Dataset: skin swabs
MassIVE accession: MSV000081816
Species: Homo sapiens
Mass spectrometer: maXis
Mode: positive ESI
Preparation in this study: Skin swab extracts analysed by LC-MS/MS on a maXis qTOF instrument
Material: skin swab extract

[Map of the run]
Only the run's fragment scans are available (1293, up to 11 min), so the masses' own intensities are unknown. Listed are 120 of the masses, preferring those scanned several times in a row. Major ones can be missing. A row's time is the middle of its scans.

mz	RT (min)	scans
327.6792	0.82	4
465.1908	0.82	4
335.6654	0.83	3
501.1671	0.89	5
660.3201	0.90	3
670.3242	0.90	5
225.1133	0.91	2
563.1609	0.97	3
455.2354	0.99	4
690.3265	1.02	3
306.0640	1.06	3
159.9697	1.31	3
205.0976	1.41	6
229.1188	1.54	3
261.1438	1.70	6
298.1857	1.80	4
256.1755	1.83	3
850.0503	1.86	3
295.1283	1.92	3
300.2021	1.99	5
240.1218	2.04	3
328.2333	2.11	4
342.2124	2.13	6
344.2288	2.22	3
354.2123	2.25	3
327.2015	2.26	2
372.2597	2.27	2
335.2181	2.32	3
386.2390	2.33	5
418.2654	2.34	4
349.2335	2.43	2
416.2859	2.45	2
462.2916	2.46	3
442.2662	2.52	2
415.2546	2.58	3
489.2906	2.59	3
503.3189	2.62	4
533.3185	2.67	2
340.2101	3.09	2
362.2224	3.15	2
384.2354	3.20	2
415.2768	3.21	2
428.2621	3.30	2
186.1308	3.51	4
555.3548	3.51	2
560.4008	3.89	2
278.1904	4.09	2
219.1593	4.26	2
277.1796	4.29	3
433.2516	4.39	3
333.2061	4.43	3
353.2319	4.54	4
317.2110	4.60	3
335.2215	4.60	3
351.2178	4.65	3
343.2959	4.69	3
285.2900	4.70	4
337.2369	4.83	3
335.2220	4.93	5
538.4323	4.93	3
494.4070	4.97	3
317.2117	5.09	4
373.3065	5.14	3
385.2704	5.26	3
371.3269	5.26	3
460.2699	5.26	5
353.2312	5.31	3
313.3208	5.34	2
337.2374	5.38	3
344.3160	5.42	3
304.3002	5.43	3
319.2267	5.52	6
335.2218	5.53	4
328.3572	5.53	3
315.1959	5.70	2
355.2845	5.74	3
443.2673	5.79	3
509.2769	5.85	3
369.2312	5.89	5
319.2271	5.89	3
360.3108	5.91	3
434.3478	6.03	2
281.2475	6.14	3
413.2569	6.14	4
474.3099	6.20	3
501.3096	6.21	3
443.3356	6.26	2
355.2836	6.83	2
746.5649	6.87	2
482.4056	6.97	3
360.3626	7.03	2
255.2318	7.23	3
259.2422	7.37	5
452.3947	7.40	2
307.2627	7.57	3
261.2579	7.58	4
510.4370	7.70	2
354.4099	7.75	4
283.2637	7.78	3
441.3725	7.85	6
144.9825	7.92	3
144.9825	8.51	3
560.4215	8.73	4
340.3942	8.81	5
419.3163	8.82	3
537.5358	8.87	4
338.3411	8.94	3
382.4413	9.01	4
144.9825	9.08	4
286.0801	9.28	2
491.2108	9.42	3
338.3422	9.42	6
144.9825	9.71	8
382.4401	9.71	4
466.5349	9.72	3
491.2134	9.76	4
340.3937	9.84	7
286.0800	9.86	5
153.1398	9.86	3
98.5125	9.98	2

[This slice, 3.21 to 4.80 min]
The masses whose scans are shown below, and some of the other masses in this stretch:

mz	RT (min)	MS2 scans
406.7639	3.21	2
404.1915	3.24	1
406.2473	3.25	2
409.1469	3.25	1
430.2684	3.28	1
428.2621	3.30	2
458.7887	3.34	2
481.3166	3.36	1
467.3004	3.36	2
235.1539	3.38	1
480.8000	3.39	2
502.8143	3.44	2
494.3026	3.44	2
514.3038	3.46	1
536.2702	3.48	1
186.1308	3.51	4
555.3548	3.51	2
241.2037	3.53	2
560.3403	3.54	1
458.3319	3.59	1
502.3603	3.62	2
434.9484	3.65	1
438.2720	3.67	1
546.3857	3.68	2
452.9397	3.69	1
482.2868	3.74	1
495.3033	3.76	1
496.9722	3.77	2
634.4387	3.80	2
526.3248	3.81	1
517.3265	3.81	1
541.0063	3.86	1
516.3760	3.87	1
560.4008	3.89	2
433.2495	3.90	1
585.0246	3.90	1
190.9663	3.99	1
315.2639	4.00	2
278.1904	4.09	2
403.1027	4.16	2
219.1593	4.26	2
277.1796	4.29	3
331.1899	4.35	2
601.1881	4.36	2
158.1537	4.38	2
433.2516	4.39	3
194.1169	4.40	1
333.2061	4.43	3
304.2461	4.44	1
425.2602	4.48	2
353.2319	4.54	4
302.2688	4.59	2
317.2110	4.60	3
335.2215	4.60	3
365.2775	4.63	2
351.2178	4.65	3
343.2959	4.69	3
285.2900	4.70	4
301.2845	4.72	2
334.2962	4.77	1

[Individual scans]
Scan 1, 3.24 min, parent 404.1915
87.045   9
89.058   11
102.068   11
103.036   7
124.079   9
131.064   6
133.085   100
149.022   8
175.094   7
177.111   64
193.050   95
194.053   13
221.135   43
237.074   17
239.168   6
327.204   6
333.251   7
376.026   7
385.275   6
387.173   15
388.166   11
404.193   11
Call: Ion C18H30NO9+, likely [M+NH4]+ of C18H26O9; structure open. (p = 0.91). Likely class: Benzene and substituted derivatives.
Chance of each structure for C18H26O9 [M+NH4]+: 0.13 O=C(O)c1ccccc1C(=O)OCCOCCOCCOCCOCCO (in silico) | 0.87 other

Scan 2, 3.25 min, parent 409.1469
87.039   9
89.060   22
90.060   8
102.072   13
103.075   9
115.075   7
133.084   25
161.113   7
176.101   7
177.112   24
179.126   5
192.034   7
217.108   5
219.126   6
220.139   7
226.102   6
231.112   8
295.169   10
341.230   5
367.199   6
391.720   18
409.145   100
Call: Appears at about the same time as scan 1, and the two masses fit one molecule, C18H26O9, as [M+NH4]+ there and [M+Na]+ here. That would make the ion C18H26NaO9+.

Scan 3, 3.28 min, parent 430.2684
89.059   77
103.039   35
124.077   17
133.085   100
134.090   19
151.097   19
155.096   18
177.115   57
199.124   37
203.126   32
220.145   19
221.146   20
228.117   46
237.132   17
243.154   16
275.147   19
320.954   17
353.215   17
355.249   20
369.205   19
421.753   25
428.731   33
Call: Small ions: 89.059 C4H9O2+.

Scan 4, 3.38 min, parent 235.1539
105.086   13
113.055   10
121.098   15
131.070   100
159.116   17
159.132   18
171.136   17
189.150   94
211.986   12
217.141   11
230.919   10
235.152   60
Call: Ion C11H23O5+, likely [M+H]+ of C11H22O5; structure open. (p = 0.92)

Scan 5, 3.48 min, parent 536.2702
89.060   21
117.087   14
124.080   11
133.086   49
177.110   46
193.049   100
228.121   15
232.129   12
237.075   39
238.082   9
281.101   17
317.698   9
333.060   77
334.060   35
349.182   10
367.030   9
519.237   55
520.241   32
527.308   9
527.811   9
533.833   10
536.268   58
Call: Ion formula C24H42NO12+; adduct and structure open. (p = 0.98) Likely class: Benzene and substituted derivatives.

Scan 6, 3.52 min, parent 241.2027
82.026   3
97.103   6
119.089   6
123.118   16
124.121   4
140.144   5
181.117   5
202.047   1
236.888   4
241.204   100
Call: Small ions: 140.144 C9H18N+, 123.118 C9H15+, 97.103 C7H13+.

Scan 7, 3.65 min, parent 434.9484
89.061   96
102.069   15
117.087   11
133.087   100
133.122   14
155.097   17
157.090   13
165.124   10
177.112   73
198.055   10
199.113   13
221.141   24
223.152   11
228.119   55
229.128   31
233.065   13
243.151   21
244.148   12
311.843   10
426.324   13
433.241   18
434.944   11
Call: Tentative formulas, best first: C12H17BrKN2O4S2+, score 0.21. Small ions: 133.122 C7H17O2+, 89.061 C4H9O2+.

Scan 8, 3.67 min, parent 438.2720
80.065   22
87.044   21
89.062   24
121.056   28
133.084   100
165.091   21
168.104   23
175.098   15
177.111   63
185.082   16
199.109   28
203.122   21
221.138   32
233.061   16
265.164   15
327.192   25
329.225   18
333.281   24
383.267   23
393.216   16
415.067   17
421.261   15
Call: Mass differences fit C2H7N to 393.216. Small ions: 87.044 C4H7O2+.

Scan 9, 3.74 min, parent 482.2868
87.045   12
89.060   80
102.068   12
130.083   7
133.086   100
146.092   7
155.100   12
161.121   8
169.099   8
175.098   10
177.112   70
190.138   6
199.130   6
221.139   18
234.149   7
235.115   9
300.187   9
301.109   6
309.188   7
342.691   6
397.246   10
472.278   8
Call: Tentative formulas, best first: C24H40N3O7+, score 0.14. Small ions: 89.060 C4H9O2+, 87.045 C4H7O2+.

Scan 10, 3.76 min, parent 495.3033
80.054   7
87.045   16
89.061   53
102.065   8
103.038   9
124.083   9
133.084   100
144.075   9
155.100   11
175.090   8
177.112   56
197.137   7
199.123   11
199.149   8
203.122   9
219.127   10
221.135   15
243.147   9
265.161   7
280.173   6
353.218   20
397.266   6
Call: Small ions: 144.075 C5H10N3O2+, 103.038 C4H7O3+, 89.061 C4H9O2+, 87.045 C4H7O2+.

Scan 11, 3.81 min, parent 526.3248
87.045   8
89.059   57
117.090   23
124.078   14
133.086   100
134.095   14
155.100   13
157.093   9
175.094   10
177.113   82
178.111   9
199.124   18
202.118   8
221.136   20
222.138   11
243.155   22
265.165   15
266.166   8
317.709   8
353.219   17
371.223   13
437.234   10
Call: Small ions: 89.059 C4H9O2+, 87.045 C4H7O2+.

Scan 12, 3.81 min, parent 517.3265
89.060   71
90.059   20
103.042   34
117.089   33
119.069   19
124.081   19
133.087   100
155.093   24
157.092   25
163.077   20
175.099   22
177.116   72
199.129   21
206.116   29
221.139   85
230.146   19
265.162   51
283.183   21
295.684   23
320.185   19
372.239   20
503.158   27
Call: Small ions: 119.069 C5H11O3+, 89.060 C4H9O2+.

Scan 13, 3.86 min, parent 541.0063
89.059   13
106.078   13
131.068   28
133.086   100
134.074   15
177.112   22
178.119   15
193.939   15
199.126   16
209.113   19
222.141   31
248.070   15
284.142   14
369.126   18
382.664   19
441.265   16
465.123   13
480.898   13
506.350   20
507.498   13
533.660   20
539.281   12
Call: Small ions: 89.059 C4H9O2+.

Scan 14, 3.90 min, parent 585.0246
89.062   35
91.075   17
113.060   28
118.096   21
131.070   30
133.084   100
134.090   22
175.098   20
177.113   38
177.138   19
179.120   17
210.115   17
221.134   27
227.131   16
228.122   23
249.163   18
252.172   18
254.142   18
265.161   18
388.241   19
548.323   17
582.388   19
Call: Small ions: 118.096 C4H12N3O+, 91.075 C4H11O2+.

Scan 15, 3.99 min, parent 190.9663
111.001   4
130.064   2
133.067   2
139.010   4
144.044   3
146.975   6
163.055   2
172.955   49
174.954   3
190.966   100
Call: Ion C7H5Cl2O2+, likely [M+H]+ of C7H4Cl2O2; structure open. (p = 0.96). Likely class: Benzene and substituted derivatives.
Chance of each structure for C7H4Cl2O2 [M+H]+: 0.31 2,4-Dichlorobenzoic acid, O=C(O)c1ccc(Cl)cc1Cl | 0.12 2,6-dichlorobenzoic acid, O=C(O)c1c(Cl)cccc1Cl | 0.05 2,5-dichlorobenzoic acid, O=C(O)c1cc(Cl)ccc1Cl | 0.52 other

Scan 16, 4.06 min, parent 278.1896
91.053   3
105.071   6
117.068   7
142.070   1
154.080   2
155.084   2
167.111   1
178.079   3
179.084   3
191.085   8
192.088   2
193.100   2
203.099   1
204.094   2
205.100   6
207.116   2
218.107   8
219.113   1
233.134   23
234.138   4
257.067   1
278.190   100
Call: Level 3: C20H23N | [M+H]+ | Amitriptyline or isomer | CN(C)CCC=C1c2ccccc2CCc2ccccc21. Class: Dibenzocycloheptenes.

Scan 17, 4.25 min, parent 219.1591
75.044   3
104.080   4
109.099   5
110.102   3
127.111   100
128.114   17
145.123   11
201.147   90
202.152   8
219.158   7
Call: [M+H]+ of C11H22O4. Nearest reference: MG 8:0; the fit is partial. The spectrum gives chain length, not branching or attachment site. Class: monoacylglycerol.

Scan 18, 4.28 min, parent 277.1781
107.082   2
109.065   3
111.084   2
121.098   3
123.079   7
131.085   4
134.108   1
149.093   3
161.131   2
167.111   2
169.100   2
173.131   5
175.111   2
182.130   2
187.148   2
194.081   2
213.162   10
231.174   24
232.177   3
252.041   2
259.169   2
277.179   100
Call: Ion C17H25O3+, likely [M+H]+ of C17H24O3; structure open. (p = 0.94).
Chance of each structure for C17H24O3 [M+H]+: 0.52 13-Keto-8(14)-Podocarpen-18-oic acid, CC1(C(=O)O)CCCC2(C)C3CCC(=O)C=C3CCC12 | 0.07 CC(C)=C1CC(C)(C(=O)O)C23CCCC12CC(=O)CC3 | 0.03 CC1(C(=O)O)CCC2C(CCC3=CC(=O)CCC32C)C1 | 0.38 other

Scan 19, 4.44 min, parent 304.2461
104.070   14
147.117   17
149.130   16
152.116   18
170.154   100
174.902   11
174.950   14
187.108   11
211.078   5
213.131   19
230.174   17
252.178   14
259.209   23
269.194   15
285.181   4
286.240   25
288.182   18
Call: Tentative formulas, best first: C16H34NO4+, score 0.15. Small ions: 104.070 C4H10NO2+.

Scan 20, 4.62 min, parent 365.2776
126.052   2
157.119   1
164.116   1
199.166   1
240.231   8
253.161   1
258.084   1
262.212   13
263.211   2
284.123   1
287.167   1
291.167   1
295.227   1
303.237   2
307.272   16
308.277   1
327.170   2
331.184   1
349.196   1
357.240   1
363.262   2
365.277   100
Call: [M+Na]+ of C19H38N2O3; probably Lauramidopropyl betaine, CCCCCCCCCCCC(=O)NCCC[N+](C)(C)CC(=O)[O-] or a near isomer. (p = 0.89) Likely class: Carboxylic acids and derivatives.

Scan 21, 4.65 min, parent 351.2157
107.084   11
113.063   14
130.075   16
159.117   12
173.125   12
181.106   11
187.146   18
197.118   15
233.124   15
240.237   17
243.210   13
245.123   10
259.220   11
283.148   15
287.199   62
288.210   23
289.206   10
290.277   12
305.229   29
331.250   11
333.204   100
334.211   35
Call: Ion formula C20H31O5+; adduct and structure open. (p = 0.95)

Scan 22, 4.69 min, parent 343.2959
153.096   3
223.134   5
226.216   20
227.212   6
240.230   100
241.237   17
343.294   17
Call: Elutes with scan 20, and the two masses fit one molecule, C19H38N2O3, as [M+Na]+ there and [M+H]+ here. The ion is then C19H39N2O3+.

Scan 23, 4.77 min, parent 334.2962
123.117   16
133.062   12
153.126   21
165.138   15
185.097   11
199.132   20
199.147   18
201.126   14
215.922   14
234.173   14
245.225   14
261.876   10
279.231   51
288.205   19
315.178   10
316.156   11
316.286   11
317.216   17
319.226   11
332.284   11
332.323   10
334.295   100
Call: Best ion formula, uncertain: C18H40NO4+. This ion alone may not settle the call. Some main peaks are unassigned, so the spectrum may be mixed.

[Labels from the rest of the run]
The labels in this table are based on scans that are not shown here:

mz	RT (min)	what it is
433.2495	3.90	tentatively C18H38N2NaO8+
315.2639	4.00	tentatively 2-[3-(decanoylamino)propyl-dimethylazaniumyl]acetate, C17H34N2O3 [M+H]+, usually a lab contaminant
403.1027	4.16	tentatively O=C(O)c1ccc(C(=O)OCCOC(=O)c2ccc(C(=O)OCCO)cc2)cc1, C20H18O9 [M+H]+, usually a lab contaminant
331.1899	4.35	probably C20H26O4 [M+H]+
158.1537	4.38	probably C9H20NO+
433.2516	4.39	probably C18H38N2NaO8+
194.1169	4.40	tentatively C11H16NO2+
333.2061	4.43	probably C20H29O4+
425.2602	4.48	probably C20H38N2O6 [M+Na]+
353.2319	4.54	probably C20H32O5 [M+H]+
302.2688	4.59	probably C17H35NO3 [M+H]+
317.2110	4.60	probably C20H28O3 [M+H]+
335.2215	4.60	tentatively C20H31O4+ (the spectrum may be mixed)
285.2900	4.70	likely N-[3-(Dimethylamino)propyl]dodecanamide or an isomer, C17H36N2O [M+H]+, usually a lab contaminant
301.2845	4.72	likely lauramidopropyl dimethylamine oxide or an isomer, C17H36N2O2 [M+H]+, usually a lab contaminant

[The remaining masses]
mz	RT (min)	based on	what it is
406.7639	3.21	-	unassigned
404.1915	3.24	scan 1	probably C18H26O9 [M+NH4]+
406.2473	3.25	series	likely an ethoxylated polymer, in a series with steps of C2H4O
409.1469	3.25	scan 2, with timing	probably [M+Na]+ of the molecule that gives 404.1915 (C18H26O9)
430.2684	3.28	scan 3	unassigned
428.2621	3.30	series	likely an ethoxylated polymer, in a series with steps of C2H4O
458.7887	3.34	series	likely an ethoxylated polymer, in a series with steps of C2H4O
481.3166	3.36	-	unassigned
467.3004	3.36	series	likely an ethoxylated polymer, in a series with steps of C2H4O
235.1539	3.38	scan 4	probably C11H22O5 [M+H]+
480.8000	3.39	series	likely an ethoxylated polymer, in a series with steps of C2H4O
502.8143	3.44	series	likely an ethoxylated polymer, in a series with steps of C2H4O
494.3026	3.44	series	likely an ethoxylated polymer, in a series with steps of C2H4O
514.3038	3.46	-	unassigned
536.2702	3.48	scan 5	C24H42NO12+
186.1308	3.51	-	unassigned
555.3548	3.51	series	likely an ethoxylated polymer, in a series with steps of C2H4O
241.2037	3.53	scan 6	unassigned
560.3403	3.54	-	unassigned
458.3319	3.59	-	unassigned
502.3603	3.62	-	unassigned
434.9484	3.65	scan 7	unassigned
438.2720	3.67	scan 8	unassigned
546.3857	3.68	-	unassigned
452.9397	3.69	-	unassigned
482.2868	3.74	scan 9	unassigned
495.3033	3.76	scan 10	unassigned
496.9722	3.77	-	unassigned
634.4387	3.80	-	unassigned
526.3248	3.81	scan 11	unassigned
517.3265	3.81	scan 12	unassigned
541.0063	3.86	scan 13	unassigned
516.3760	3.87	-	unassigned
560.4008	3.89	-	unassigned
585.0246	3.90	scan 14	unassigned
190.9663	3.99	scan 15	probably C7H4Cl2O2 [M+H]+
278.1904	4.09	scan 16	tentatively Amitriptyline or an isomer, C20H23N [M+H]+
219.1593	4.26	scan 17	tentatively MG 8:0 or an isomer, C11H22O4 [M+H]+
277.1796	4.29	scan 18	probably C17H24O3 [M+H]+
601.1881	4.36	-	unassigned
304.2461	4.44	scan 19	unassigned
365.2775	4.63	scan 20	likely Lauramidopropyl betaine or an isomer, C19H38N2O3 [M+Na]+, usually a lab contaminant
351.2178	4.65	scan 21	C20H31O5+
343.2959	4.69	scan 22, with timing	probably [M+H]+ of the molecule that gives 365.2775 (likely Lauramidopropyl betaine or an isomer), usually a lab contaminant
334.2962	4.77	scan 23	tentatively C18H40NO4+ (the spectrum may be mixed)

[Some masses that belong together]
- At 3.24 min, 2 masses probably come from one molecule, C18H26O9: 404.1915 [M+NH4]+ and 409.1469 [M+Na]+.
- At 4.63 min, 2 masses probably come from one molecule, likely Lauramidopropyl betaine or an isomer (C19H38N2O3), usually a lab contaminant: 365.2775 [M+Na]+ and 343.2959 [M+H]+.